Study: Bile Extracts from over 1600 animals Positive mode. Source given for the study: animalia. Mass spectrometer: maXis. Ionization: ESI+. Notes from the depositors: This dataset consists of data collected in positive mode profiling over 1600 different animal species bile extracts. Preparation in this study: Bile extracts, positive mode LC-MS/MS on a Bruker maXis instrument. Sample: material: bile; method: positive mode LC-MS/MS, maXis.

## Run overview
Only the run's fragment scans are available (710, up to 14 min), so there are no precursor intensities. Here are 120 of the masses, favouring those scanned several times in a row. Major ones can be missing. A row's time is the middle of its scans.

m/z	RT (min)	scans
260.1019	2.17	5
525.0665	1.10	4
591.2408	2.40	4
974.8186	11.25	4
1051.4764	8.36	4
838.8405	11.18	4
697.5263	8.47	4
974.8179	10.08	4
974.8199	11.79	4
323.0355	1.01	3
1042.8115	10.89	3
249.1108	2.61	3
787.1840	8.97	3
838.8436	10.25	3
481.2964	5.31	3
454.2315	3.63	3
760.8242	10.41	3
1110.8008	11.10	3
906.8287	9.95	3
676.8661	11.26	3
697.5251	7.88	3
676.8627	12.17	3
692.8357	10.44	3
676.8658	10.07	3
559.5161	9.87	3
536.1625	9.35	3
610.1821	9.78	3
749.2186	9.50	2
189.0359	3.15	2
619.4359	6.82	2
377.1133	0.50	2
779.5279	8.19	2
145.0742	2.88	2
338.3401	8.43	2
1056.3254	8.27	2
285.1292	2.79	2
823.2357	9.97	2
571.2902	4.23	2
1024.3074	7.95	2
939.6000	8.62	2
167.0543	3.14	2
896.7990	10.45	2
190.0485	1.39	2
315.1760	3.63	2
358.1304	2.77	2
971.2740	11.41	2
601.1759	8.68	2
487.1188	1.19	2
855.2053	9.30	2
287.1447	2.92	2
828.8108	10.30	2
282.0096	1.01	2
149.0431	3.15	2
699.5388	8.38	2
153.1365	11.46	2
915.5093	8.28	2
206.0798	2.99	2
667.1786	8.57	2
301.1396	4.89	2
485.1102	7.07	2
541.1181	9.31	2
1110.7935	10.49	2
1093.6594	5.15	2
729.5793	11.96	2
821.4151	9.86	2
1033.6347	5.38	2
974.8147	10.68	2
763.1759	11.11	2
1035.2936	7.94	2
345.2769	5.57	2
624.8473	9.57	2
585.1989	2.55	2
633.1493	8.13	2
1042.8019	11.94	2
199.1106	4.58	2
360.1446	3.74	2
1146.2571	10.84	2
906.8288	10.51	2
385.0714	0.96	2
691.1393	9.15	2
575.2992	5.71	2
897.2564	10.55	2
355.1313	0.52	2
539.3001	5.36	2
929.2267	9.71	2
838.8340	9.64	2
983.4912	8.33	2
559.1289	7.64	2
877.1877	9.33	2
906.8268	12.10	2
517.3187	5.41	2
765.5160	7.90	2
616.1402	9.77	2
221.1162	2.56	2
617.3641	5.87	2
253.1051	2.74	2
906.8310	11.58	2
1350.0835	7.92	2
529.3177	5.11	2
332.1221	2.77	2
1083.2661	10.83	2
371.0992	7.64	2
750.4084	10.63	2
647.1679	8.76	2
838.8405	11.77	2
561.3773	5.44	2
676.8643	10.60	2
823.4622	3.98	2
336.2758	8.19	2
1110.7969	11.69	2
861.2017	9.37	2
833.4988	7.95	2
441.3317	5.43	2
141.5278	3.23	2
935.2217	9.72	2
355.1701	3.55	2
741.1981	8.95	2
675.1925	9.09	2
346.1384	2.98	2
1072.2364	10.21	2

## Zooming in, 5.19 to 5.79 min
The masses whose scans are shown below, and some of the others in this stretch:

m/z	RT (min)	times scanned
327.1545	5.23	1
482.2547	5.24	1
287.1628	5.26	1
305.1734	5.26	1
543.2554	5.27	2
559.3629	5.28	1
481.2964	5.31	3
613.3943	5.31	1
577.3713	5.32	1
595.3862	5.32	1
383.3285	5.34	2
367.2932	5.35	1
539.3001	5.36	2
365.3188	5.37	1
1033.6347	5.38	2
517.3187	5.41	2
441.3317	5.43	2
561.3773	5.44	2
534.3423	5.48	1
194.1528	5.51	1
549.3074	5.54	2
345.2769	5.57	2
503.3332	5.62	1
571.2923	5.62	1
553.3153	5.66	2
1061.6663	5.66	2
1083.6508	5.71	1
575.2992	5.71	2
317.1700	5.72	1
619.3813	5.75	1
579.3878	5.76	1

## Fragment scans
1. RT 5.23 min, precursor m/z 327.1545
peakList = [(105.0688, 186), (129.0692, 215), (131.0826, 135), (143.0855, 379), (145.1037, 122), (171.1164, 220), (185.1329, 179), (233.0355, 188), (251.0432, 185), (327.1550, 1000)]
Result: Ion formula probably C18H24NaO4+. Another ion of the same compound would help confirm this.

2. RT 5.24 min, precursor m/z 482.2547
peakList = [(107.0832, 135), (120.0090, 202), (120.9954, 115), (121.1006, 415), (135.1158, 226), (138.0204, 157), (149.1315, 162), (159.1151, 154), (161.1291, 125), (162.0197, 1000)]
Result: Ion formula probably C21H40NO11+. This spectrum alone may not be enough to confirm it. (p = 0.55).
Assigned peaks: m/z 159.1151 C12H15+ | m/z 149.1315 C11H17+ | m/z 135.1158 C10H15+ | m/z 121.1006 C9H13+

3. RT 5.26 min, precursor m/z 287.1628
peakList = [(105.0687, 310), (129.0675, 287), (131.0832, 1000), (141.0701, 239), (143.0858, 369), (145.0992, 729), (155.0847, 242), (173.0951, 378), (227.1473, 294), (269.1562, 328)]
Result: Ion formula probably C18H23O3+. Much of the strong signal is not assigned to this ion.

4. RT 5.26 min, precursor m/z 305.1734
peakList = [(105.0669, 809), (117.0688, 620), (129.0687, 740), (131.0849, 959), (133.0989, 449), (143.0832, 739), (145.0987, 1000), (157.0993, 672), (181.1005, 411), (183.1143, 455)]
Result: Ion formula probably C18H25O4+. Much of the strong signal is not assigned to this ion.

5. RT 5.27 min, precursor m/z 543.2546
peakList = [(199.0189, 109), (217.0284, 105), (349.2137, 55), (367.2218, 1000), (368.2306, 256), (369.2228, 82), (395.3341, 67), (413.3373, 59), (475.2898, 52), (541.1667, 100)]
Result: Ion formula probably C28H40NaO9+. (p = 0.62).
Assigned peaks: m/z 367.2218 C22H32NaO3+

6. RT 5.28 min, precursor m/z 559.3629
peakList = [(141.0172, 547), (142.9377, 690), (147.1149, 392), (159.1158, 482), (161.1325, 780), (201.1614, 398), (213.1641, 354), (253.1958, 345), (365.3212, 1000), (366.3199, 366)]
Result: Ion formula probably C33H51O7+. (p = 0.61).
Assigned peaks: m/z 365.3212 C27H41+ | m/z 253.1958 C19H25+ | m/z 213.1641 C16H21+ | m/z 161.1325 C12H17+ | m/z 159.1158 C12H15+ | m/z 141.0172 C6H5O4+

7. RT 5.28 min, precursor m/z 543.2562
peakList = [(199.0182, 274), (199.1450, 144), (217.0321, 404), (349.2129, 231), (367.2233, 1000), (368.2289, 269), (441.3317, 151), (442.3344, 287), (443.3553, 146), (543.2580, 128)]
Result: Ion formula probably C28H40NaO9+. (p = 0.59).
Assigned peaks: m/z 543.2580 C28H40NaO9+ precursor | m/z 367.2233 C22H32NaO3+

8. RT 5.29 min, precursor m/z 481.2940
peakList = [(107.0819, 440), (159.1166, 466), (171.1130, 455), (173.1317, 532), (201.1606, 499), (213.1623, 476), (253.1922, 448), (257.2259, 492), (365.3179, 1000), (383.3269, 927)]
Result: Composition C27H45O5S+; not identified further. (p = 0.96). Likely class: Steroids and steroid derivatives.
Assigned peaks: m/z 383.3269 C27H43O+ (H2O4S lost) | m/z 257.2259 C19H29+ | m/z 253.1922 C19H25+ | m/z 213.1623 C16H21+ | m/z 173.1317 C13H17+ | m/z 159.1166 C12H15+

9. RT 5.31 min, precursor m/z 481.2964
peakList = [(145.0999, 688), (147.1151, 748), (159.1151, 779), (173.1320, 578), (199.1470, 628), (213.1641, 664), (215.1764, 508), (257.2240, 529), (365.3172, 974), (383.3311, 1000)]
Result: Ion C27H45O5S+, likely [M+H-2H2O]+ of C27H48O7S; structure open. (p = 0.80). Likely class: Steroids and steroid derivatives.
Assigned peaks: m/z 383.3311 C27H43O+ (H2O4S lost) | m/z 257.2240 C19H29+ | m/z 213.1641 C16H21+ | m/z 199.1470 C15H19+ | m/z 173.1320 C13H17+ | m/z 159.1151 C12H15+ | m/z 147.1151 C11H15+ | m/z 145.0999 C11H13+

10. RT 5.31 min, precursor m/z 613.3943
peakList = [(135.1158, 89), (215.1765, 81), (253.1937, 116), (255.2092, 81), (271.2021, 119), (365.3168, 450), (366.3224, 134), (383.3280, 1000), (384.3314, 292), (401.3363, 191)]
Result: Tentatively cholestane-3,7,12,25-tetrol-3-glucuronide, CC(CCCC(C)(C)O)C1CCC2C3C(O)CC4CC(OC5OC(C(=O)O)C(O)C(O)C5O)CCC4(C)C3CC(O)C12C or a related isomer (C33H56O10, [M+H]+).

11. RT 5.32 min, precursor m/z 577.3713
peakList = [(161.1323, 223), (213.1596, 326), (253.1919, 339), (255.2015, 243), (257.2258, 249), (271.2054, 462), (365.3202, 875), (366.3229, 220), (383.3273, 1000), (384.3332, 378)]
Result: Elutes with scan 10, and the two masses fit one molecule, C33H56O10, as [M+H]+ there and [M+H-2H2O]+ here. The ion is then C33H53O8+.
Assigned peaks: m/z 383.3273 C27H43O+ | m/z 365.3202 C27H41+ | m/z 271.2054 C19H27O+ | m/z 257.2258 C19H29+ | m/z 161.1323 C12H17+
Chance of each structure for C33H52O8 [M+H]+: calcidiol 3-O-(beta-glucuronide), C=C1CCC(OC2OC(C(=O)O)C(O)C(O)C2O)CC1=CC=C1CCCC2(C)C1CCC2C(C)CCCC(C)(C)O 0.25 | 1-Hydroxyvitamin D3 3-glucopyranoside, C=C1C(=CC=C2CCCC3(C)C2CCC3C(C)CCCC(C)C)CC(OC2OC(C(=O)O)C(O)C(O)C2O)CC1O 0.03 | other 0.72

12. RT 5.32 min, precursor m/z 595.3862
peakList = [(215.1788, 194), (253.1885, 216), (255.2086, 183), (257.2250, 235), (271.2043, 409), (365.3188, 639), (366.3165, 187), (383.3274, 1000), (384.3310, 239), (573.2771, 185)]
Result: Elutes with scan 10, and the two masses fit one molecule, C33H56O10, as [M+H]+ there and [M+H-H2O]+ here. So this ion is probably C33H55O9+.
Assigned peaks: m/z 383.3274 C27H43O+ | m/z 365.3188 C27H41+ | m/z 271.2043 C19H27O+ | m/z 257.2250 C19H29+ | m/z 255.2086 C19H27+ | m/z 215.1788 C16H23+
Chance of each structure for C33H56O10 [M+H-H2O]+: cholestane-3,7,12,25-tetrol-3-glucuronide, CC(CCCC(C)(C)O)C1CCC2C3C(O)CC4CC(OC5OC(C(=O)O)C(O)C(O)C5O)CCC4(C)C3CC(O)C12C 0.15 | other 0.85

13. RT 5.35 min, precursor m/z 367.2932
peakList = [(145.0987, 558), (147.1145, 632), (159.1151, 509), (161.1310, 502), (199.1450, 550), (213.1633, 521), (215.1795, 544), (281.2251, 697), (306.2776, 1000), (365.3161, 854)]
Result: No confident formula. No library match.

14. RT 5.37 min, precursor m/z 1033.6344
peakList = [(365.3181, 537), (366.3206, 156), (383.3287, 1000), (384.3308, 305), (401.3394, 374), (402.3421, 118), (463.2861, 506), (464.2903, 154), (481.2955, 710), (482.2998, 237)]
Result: Comes out with scan 9, and together they fit one molecule, C27H48O7S, as [M+H-2H2O]+ there and [2M+H]+ here. That would make the ion C54H97O14S2+.
Assigned peaks: m/z 401.3394 C27H45O2+ | m/z 383.3287 C27H43O+ | m/z 365.3181 C27H41+

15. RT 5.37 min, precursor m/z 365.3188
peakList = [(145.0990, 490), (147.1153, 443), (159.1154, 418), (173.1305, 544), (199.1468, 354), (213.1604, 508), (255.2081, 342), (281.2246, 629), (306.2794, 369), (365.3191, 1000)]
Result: Ion formula probably C27H41+. (p = 0.79).
Assigned peaks: m/z 365.3191 C27H41+ precursor | m/z 281.2246 C21H29+ (C6H12 lost) | m/z 255.2081 C19H27+ | m/z 199.1468 C15H19+ | m/z 159.1154 C12H15+ | m/z 147.1153 C11H15+

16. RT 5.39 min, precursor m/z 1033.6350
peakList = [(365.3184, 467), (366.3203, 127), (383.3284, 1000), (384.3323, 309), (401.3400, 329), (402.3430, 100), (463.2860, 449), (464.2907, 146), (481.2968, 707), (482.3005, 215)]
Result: Comes out with scan 9, and the two masses fit one molecule, C27H48O7S, as [M+H-2H2O]+ there and [2M+H]+ here. The ion is then C54H97O14S2+.
Assigned peaks: m/z 401.3400 C27H45O2+ | m/z 383.3284 C27H43O+ | m/z 365.3184 C27H41+

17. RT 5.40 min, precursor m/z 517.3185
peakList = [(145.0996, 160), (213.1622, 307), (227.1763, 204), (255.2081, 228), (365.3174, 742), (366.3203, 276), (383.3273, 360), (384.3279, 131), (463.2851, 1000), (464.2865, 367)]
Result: Composition C27H49O7S+; not identified further. A better scan would help confirm this. Much of the strong signal is not assigned to this ion.

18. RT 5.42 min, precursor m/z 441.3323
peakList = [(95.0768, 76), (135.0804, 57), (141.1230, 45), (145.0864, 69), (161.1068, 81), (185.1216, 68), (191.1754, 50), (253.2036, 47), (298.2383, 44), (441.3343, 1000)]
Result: Ion formula probably C27H46NaO3+. A better scan would help confirm this.

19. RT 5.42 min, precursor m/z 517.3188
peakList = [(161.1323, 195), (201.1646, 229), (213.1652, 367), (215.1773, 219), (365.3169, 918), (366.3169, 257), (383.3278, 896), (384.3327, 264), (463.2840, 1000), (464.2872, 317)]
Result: Ion C27H49O7S+, likely [M+H]+ of C27H48O7S; structure open. Much of the strong signal is not assigned to this ion.

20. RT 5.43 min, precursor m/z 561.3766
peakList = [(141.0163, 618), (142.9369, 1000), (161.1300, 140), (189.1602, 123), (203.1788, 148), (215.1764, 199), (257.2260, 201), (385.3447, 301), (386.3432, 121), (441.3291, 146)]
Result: Ion formula probably C33H53O7+. Much of the strong signal is not assigned to this ion.

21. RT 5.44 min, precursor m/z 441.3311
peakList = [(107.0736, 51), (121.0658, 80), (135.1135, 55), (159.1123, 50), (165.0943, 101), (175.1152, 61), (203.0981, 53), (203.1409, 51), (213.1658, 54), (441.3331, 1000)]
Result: Ion formula probably C27H46NaO3+. A better scan would help confirm this.

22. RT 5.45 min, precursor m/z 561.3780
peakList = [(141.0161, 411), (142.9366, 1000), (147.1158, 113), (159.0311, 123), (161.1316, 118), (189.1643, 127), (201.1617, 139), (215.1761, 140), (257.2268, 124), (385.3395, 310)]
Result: Ion formula probably C33H53O7+. Much of the strong signal is not assigned to this ion.

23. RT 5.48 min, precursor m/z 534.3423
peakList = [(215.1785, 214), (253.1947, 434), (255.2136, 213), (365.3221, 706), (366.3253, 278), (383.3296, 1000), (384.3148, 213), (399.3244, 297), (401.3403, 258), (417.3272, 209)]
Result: Elutes with scan 19, and the two masses fit one molecule, C27H48O7S, as [M+H]+ there and [M+NH4]+ here. The ion is then C27H52NO7S+.
Assigned peaks: m/z 401.3403 C24H49O2S+ | m/z 365.3221 C24H45S+ | m/z 255.2136 C16H31S+ | m/z 253.1947 C19H25+ | m/z 215.1785 C16H23+

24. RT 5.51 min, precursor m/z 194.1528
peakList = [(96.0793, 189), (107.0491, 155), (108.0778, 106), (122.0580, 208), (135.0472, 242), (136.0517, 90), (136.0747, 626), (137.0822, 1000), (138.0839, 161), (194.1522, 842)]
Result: Tentative formulas, best first: C12H20NO+ 0.63. Top candidate: [M+H]+ of C12H19NO. Under C12H20NO+: assigned product ions: 136.0747 C8H10NO+, 107.0491 C7H7O+, 96.0793 C6H10N+. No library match.

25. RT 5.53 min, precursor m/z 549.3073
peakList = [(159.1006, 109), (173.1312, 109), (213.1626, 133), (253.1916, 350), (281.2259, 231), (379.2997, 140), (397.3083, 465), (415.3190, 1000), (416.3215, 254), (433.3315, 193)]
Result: Ion C27H49O9S+, likely [M+H]+ of C27H48O9S; structure open. Much of the strong signal is not assigned to this ion.

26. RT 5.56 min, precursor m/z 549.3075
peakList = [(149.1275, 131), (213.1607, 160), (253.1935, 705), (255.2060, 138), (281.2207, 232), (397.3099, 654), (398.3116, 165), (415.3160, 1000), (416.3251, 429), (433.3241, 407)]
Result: Composition C27H49O9S+; not identified further. A better scan would help confirm this. Much of the strong signal is not assigned to this ion.

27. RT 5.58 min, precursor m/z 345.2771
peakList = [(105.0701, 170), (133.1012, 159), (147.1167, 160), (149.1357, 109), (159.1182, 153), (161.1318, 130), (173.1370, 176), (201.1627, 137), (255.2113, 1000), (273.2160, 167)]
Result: Ion formula probably C23H37O2+. (p = 0.86). Likely class: Steroids and steroid derivatives.
Assigned peaks: m/z 255.2113 C19H27+ (C4H10O2 lost) | m/z 201.1627 C15H21+ | m/z 161.1318 C12H17+ | m/z 147.1167 C11H15+ | m/z 133.1012 C10H13+ | m/z 105.0701 C8H9+
Chance of each structure for C23H36O2 [M+H]+: Dimepregnen, CC(=O)C1C(C)CC2C3CC(C)C4=CC(O)CCC4(C)C3CCC21C 0.10 | other 0.90

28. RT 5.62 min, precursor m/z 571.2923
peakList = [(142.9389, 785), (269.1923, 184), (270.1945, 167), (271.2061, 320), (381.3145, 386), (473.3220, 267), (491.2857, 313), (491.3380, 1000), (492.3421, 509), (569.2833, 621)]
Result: Comes out with scan 25, and the two masses fit one molecule, C27H48O9S, as [M+H]+ there and [M+Na]+ here. That would make the ion C27H48NaO9S+.

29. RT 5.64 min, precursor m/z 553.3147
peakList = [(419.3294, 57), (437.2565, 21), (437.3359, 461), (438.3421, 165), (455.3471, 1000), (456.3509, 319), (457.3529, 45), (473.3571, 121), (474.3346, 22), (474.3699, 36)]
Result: Ion C28H50NaO7S+, likely [M+Na]+ of C28H50O7S; structure open. (p = 0.97). Likely class: Steroids and steroid derivatives.
Assigned peaks: m/z 473.3571 C28H50NaO4+ (SO3 lost) | m/z 455.3471 C28H48NaO3+ (H2O4S lost)

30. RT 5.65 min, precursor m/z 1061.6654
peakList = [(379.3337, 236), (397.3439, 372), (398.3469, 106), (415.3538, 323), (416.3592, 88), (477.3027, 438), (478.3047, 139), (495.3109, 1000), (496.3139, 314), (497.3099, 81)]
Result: Ion C56H101O14S2+, likely [2M+H]+ of C28H50O7S; structure open. Another ion of the same compound would help confirm this. (p = 0.78).
Assigned peaks: m/z 415.3538 C28H47O2+ | m/z 397.3439 C28H45O+ | m/z 379.3337 C28H43+

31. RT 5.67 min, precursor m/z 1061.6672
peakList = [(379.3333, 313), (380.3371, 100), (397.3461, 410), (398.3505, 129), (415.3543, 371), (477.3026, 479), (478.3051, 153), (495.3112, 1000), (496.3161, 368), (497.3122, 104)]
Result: Ion formula probably C56H101O14S2+. Another ion of the same compound would help confirm this. (p = 0.72).
Assigned peaks: m/z 415.3543 C28H47O2+ | m/z 379.3333 C28H43+

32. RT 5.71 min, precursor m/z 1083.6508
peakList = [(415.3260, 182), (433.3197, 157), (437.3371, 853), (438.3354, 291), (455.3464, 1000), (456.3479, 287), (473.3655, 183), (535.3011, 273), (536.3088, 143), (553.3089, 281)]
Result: Elutes with scan 30, and the two masses fit one molecule, C28H50O7S, as [2M+H]+ there and [2M+Na]+ here. So this ion is probably C56H100NaO14S2+.
Assigned peaks: m/z 455.3464 C28H48NaO3+ | m/z 433.3197 C24H49O2S2+ | m/z 415.3260 C24H47O3S+

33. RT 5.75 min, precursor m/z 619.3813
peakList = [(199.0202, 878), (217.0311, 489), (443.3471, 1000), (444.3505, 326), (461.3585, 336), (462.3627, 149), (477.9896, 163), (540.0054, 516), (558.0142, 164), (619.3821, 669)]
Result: Ion formula probably C33H56NaO9+. (p = 0.62).
Assigned peaks: m/z 619.3821 C33H56NaO9+ precursor | m/z 443.3471 C27H48NaO3+ | m/z 217.0311 C6H10NaO7+ | m/z 199.0202 C6H8NaO6+

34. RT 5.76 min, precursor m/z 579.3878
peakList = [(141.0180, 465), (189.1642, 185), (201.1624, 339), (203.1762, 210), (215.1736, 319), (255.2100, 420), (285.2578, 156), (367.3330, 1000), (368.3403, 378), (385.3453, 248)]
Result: Composition C33H55O8+; not identified further. (p = 0.97). Likely class: Steroids and steroid derivatives. A better scan would help confirm this.
Assigned peaks: m/z 385.3453 C27H45O+ | m/z 367.3330 C27H43+ | m/z 285.2578 C21H33+ | m/z 255.2100 C19H27+ | m/z 201.1624 C15H21+ | m/z 189.1642 C14H21+ | m/z 141.0180 C6H5O4+

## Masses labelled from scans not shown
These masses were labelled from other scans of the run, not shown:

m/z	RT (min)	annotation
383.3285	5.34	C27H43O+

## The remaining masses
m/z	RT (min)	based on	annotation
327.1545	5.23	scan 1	tentatively C18H24NaO4+
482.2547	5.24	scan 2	tentatively C21H40NO11+
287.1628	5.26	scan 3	tentatively C18H23O3+ (the spectrum may be mixed)
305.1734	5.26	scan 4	tentatively C18H25O4+ (the spectrum may be mixed)
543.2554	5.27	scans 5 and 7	tentatively C28H40NaO9+
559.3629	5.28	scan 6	tentatively C33H51O7+
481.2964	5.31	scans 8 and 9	probably C27H48O7S [M+H-2H2O]+
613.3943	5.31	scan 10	tentatively cholestane-3,7,12,25-tetrol-3-glucuronide or an isomer, C33H56O10 [M+H]+
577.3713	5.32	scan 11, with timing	probably [M+H-2H2O]+ of the molecule that gives 613.3943 (tentatively cholestane-3,7,12,25-tetrol-3-glucuronide or an isomer)
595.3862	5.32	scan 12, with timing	probably [M+H-H2O]+ of the molecule that gives 613.3943 (tentatively cholestane-3,7,12,25-tetrol-3-glucuronide or an isomer)
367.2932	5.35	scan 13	unassigned
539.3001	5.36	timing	probably [M+Na]+ of the molecule that gives 517.3187 (C27H48O7S)
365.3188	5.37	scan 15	tentatively C27H41+
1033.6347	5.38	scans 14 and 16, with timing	probably [2M+H]+ of the molecule that gives 517.3187 (C27H48O7S)
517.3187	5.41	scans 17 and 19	probably C27H48O7S [M+H]+ (the spectrum may be mixed)
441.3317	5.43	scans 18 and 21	tentatively C27H46NaO3+
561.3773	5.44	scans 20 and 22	tentatively C33H53O7+ (the spectrum may be mixed)
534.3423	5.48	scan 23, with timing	probably [M+NH4]+ of the molecule that gives 517.3187 (C27H48O7S)
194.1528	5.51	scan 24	unassigned
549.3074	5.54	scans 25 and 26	probably C27H48O9S [M+H]+ (the spectrum may be mixed)
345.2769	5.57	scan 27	tentatively C23H37O2+
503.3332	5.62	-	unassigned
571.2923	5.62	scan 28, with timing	probably [M+Na]+ of the molecule that gives 549.3074 (C27H48O9S)
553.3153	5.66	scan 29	probably C28H50O7S [M+Na]+
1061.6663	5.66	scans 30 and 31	probably C28H50O7S [2M+H]+
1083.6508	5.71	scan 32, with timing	probably [2M+Na]+ of the molecule that gives 1061.6663 (C28H50O7S)
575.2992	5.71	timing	probably [M+2Na-H]+ of the molecule that gives 553.3153 (C28H50O7S)
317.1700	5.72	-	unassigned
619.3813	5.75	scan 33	tentatively C33H56NaO9+
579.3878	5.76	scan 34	probably C33H55O8+

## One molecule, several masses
- At 5.31 min, 3 masses probably come from one molecule, tentatively cholestane-3,7,12,25-tetrol-3-glucuronide or an isomer (C33H56O10): 613.3943 [M+H]+, 595.3862 [M+H-H2O]+ and 577.3713 [M+H-2H2O]+.
- At 5.41 min, 4 masses probably come from one molecule, C27H48O7S: 517.3187 [M+H]+, 539.3001 [M+Na]+, 534.3423 [M+NH4]+ and 1033.6347 [2M+H]+.
- At 5.54 min, 2 masses probably come from one molecule, C27H48O9S: 549.3074 [M+H]+ and 571.2923 [M+Na]+.
- At 5.66 min, 2 masses probably come from one molecule, C28H50O7S: 553.3153 [M+Na]+ and 575.2992 [M+2Na-H]+.
- At 5.66 min, 2 masses probably come from one molecule, C28H50O7S: 1061.6663 [2M+H]+ and 1083.6508 [2M+Na]+.